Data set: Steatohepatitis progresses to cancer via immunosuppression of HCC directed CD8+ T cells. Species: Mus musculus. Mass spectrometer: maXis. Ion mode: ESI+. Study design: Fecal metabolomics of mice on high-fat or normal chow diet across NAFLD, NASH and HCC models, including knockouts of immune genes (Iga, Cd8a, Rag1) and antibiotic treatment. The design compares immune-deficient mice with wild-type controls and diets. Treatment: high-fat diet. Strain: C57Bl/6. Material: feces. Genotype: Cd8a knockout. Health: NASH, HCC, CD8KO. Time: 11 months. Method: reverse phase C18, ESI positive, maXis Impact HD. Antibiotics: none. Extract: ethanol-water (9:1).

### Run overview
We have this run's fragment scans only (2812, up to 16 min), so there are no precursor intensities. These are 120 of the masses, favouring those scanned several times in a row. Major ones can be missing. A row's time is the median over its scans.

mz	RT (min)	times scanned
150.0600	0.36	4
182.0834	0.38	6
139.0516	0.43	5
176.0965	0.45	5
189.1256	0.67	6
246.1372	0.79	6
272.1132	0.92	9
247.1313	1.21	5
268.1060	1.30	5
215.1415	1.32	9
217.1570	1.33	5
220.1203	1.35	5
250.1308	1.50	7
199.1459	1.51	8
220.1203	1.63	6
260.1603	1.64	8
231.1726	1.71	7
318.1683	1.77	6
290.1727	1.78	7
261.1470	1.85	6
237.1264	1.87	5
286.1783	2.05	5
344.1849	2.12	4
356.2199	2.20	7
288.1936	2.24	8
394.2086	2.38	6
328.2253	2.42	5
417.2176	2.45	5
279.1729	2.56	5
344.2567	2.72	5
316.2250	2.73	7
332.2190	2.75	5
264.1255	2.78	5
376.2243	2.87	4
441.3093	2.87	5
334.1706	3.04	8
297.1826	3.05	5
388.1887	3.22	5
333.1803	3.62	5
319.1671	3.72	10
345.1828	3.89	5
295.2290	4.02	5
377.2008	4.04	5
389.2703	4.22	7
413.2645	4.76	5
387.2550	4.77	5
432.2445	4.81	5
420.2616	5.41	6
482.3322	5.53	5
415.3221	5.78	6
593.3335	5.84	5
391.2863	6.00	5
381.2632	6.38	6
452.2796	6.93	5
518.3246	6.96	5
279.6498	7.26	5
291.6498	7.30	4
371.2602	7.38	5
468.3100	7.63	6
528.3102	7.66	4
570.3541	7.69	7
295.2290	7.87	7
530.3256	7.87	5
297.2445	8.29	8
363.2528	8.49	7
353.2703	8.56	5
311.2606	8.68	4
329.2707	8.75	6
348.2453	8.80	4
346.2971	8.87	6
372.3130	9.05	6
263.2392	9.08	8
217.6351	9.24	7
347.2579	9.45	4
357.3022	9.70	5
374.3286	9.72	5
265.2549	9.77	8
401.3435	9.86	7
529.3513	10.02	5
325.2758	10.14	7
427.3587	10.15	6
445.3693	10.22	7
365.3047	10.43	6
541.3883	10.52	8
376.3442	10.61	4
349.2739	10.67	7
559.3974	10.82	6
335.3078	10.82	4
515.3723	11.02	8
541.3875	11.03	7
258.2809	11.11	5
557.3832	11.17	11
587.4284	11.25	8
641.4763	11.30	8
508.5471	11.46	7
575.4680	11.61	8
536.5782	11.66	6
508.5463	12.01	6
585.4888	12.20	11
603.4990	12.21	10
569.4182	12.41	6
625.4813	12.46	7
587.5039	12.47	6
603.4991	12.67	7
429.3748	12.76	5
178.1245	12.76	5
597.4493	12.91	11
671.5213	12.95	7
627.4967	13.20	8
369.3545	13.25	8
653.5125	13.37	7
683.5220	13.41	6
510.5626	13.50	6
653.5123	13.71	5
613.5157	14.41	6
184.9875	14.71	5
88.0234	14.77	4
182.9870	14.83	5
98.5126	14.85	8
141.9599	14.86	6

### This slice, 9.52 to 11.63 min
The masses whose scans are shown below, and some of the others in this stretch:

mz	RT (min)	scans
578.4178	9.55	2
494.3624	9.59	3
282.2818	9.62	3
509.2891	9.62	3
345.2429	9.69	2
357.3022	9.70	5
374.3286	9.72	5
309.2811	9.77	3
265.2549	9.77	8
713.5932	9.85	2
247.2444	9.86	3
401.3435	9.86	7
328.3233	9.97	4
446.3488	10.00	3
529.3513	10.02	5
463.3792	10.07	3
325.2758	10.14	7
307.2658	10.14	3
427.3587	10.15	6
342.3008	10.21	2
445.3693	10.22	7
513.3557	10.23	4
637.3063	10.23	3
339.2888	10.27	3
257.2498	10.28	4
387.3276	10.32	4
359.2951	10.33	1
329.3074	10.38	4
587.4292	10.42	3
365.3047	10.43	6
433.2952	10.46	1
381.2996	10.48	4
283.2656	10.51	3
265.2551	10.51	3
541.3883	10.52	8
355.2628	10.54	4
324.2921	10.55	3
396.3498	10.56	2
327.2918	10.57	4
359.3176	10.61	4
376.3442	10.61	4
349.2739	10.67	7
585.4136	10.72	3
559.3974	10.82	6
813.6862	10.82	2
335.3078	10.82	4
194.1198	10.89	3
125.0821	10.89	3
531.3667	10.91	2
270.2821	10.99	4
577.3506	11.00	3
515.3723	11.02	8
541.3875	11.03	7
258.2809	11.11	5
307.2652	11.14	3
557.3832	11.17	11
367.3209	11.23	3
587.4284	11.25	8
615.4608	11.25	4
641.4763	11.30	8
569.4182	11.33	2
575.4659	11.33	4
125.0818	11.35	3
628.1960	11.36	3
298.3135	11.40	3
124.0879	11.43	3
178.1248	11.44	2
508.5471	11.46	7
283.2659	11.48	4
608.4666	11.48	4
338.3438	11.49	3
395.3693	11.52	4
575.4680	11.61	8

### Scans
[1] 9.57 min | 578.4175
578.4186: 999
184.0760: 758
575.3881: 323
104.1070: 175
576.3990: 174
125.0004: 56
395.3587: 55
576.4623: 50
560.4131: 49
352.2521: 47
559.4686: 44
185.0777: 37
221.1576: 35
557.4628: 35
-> [M+H]+ of LPC 22:1, C30H60NO7P.

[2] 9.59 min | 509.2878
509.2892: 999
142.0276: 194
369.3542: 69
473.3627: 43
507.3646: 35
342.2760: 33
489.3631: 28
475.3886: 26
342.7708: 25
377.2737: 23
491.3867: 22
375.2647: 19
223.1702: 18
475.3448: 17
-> The ion is C29H42NaO6+. This ion alone may not settle the call.

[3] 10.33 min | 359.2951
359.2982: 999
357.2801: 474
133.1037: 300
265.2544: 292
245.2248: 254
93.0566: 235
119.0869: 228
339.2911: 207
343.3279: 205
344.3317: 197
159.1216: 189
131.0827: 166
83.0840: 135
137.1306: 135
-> Precursor loses HF to 339.2911.

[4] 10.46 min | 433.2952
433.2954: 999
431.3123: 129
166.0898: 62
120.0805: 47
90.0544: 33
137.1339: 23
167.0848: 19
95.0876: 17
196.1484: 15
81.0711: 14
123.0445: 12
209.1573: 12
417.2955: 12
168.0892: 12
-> Fragments with one fitting formula: 95.0876 C7H11+, 90.0544 C3H8NO2+, 81.0711 C6H9+.

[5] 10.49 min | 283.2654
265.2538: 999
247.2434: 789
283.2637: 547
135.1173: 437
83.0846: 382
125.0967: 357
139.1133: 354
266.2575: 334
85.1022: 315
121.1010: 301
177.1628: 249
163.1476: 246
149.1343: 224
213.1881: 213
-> Assigned ions: 265.2538 C18H33O+, 247.2434 C18H31+. The ion is C18H35O2+.

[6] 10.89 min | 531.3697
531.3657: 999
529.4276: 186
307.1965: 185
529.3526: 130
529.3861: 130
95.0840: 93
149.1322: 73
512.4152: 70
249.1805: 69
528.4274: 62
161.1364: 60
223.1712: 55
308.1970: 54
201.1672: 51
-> Tentative composition C30H52NaO6+. This scan alone may not settle the call.

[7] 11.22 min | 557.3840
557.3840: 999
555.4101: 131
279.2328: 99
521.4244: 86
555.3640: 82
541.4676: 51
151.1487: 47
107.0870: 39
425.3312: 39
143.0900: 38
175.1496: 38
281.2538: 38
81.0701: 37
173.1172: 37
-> Fragments with one fitting formula: 107.0870 C8H11+.

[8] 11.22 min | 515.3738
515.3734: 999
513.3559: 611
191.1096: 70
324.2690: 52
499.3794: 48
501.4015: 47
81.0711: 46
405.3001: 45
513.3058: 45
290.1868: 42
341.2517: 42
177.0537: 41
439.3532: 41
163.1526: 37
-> Tentative composition C30H52NaO5+. This scan alone may not settle the call.

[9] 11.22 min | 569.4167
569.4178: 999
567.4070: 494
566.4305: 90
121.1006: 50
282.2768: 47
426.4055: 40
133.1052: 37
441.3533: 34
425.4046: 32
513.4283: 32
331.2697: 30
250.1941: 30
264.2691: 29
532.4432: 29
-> Tentative composition C34H58NaO5+. This ion alone may not settle the call.

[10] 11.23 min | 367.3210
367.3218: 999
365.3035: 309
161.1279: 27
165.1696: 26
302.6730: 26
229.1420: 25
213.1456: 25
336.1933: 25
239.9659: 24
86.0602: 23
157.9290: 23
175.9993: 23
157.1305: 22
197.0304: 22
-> Tentative composition C21H44NaO3+. This scan alone may not settle the call.

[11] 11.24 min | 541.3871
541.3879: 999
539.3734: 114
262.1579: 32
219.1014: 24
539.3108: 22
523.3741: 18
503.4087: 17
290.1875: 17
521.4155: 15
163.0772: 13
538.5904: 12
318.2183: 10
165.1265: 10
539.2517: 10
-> Precursor loses H2O to 523.3741. Tentative composition C34H53O5+. This scan alone may not settle the call.

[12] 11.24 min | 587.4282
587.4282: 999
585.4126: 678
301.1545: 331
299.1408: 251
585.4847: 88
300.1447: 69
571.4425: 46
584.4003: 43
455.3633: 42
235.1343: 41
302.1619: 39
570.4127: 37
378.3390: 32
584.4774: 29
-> Tentative composition C36H59O6+. This scan alone may not settle the call.

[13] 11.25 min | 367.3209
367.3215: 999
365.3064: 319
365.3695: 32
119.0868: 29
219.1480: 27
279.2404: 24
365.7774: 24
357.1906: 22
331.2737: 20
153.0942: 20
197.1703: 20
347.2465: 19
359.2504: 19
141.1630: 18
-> Tentative composition C21H44NaO3+. This scan alone may not settle the call.

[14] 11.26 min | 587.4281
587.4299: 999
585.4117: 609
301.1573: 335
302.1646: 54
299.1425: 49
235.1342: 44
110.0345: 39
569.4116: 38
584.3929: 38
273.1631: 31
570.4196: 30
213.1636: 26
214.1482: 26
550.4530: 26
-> Tentative composition C36H59O6+. This scan alone may not settle the call.

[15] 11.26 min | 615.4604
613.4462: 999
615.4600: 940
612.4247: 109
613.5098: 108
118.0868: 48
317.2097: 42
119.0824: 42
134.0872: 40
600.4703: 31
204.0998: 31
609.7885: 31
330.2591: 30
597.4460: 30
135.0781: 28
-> Tentative composition C36H64NaO6+. This scan alone may not settle the call.

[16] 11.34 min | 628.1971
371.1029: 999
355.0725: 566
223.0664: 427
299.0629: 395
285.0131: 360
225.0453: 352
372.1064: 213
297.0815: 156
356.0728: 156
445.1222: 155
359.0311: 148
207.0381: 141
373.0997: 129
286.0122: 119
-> Likely siloxane background ion.

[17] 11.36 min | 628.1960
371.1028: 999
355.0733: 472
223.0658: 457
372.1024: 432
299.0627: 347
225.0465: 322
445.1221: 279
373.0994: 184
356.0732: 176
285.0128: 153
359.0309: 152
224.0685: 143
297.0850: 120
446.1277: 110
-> Likely siloxane background ion.

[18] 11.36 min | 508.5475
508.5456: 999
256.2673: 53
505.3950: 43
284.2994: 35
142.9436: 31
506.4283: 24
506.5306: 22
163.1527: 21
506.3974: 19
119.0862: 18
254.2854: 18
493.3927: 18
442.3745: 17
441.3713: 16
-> Tentative composition C34H70NO+. This scan alone may not settle the call.

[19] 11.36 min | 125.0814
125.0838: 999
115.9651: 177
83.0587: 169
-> Tentative composition C5H9N4+. This scan alone may not settle the call.

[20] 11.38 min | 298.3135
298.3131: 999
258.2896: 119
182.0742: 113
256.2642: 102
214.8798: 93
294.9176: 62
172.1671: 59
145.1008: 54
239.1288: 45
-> Tentative composition C19H40NO+. This scan alone may not settle the call.

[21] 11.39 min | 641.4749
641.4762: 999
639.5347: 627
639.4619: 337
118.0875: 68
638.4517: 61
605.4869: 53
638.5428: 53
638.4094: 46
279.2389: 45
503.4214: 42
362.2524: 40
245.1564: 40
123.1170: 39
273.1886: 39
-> Tentative composition C40H65O6+. This scan alone may not settle the call.

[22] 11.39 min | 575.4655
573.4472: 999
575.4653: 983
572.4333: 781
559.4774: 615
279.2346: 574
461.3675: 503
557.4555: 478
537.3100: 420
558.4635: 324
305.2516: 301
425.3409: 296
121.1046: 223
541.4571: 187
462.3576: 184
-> Precursor loses H2O to 557.4555. Tentative composition C36H63O5+. This scan alone may not settle the call.

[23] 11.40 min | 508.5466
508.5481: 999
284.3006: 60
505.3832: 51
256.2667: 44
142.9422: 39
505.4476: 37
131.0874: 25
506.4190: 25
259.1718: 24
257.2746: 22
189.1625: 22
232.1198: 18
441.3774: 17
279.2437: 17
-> Tentative composition C34H70NO+. This scan alone may not settle the call.

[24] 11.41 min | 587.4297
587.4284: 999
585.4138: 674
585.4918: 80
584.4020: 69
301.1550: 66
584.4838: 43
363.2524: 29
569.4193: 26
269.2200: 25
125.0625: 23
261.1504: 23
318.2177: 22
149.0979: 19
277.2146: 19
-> Tentative composition C36H59O6+. This scan alone may not settle the call.

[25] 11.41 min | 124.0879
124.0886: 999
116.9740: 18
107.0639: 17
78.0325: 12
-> Tentative composition C6H10N3+.

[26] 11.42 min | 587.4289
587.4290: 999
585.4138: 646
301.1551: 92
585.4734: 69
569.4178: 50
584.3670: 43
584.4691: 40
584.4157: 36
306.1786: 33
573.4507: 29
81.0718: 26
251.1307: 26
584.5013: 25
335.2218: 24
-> Tentative composition C36H59O6+. This scan alone may not settle the call.

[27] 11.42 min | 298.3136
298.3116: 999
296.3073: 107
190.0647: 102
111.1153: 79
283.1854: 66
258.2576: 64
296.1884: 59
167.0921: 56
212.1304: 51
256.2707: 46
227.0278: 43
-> Tentative composition C19H40NO+. This scan alone may not settle the call.

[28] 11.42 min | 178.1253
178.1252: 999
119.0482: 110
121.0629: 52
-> The ion is C11H16NO+. This scan alone may not settle the call.

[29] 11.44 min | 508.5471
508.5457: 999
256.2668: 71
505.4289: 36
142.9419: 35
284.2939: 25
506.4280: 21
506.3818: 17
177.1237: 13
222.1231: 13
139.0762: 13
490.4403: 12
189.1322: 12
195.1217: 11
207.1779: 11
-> Tentative composition C34H70NO+. This scan alone may not settle the call.

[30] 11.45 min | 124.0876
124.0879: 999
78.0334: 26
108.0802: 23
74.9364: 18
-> Tentative composition C6H10N3+.

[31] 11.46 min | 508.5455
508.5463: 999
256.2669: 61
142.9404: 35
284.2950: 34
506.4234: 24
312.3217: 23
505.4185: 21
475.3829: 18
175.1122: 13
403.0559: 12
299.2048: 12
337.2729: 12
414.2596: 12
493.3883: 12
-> Tentative composition C34H70NO+. This scan alone may not settle the call.

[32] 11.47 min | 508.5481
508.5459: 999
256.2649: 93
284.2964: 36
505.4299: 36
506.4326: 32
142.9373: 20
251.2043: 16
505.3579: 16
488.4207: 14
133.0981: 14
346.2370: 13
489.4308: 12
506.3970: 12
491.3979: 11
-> Tentative composition C34H70NO+. This scan alone may not settle the call.

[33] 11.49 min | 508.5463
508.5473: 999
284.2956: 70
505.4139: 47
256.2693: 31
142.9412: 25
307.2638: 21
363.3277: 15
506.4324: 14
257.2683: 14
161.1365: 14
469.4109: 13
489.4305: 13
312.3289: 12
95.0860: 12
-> Tentative composition C34H70NO+. This scan alone may not settle the call.

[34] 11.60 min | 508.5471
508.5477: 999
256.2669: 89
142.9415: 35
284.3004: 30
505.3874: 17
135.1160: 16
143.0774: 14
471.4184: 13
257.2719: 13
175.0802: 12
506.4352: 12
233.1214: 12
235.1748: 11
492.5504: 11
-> Tentative composition C34H70NO+. This scan alone may not settle the call.

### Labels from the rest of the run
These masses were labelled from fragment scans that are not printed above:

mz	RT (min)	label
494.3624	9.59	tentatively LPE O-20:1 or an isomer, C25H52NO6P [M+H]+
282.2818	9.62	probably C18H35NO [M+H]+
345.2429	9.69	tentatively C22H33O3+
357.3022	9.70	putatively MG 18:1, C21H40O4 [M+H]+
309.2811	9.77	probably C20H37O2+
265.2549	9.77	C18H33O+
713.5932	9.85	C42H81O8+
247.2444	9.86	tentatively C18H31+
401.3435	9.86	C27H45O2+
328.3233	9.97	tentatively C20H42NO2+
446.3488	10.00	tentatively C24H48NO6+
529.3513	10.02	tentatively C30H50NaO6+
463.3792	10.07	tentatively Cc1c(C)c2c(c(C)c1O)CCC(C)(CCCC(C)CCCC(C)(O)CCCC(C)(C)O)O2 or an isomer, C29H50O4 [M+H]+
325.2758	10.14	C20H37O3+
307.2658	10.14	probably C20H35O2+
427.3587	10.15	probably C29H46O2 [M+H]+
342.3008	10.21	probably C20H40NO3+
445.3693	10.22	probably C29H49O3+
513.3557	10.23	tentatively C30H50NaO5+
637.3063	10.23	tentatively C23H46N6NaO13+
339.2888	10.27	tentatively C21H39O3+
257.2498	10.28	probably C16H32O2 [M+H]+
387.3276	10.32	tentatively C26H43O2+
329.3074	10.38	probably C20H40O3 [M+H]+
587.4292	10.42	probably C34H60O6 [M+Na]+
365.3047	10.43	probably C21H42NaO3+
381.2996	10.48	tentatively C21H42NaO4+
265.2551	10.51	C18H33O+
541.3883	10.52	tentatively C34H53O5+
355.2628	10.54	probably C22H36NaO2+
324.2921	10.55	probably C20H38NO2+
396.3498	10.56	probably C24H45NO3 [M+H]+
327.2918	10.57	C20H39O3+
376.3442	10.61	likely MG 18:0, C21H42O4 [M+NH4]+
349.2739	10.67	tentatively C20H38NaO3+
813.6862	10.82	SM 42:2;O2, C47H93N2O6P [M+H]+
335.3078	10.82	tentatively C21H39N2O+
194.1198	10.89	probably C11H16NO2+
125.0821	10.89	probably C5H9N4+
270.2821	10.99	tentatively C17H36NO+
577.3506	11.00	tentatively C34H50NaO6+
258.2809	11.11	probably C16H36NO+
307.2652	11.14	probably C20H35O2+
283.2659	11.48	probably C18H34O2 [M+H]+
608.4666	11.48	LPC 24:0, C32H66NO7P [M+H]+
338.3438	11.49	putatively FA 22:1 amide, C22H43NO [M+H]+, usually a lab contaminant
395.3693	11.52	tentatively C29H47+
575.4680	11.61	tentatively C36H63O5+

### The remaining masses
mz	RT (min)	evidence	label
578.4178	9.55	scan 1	LPC 22:1, C30H60NO7P [M+H]+
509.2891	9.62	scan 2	probably C29H42NaO6+
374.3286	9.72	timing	probably [M+NH4]+ of the molecule that gives 357.3022 (putatively MG 18:1)
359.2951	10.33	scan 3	unlabelled
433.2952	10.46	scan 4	unlabelled
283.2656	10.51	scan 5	C18H35O2+
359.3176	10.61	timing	probably [M+H]+ of the molecule that gives 376.3442 (likely MG 18:0)
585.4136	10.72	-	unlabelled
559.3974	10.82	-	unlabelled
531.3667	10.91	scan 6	tentatively C30H52NaO6+
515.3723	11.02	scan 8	tentatively C30H52NaO5+
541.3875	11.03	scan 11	tentatively C34H53O5+
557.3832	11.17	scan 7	unlabelled
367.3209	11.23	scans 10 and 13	tentatively C21H44NaO3+
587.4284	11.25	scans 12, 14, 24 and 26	tentatively C36H59O6+
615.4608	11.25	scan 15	tentatively C36H64NaO6+
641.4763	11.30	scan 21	tentatively C40H65O6+
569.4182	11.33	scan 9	tentatively C34H58NaO5+
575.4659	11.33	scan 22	tentatively C36H63O5+
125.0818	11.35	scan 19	tentatively C5H9N4+
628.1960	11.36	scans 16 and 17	probably a siloxane background ion
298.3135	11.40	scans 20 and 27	tentatively C19H40NO+
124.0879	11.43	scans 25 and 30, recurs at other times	tentatively C6H10N3+ (perhaps background, or a peak's tail)
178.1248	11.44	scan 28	probably C11H16NO+
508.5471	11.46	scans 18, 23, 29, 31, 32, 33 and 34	tentatively C34H70NO+

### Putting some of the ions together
- At 9.70 min, 2 masses probably come from one molecule, putatively MG 18:1 (C21H40O4): 357.3022 [M+H]+ and 374.3286 [M+NH4]+.
- At 10.61 min, 2 masses probably come from one molecule, likely MG 18:0 (C21H42O4): 376.3442 [M+NH4]+ and 359.3176 [M+H]+.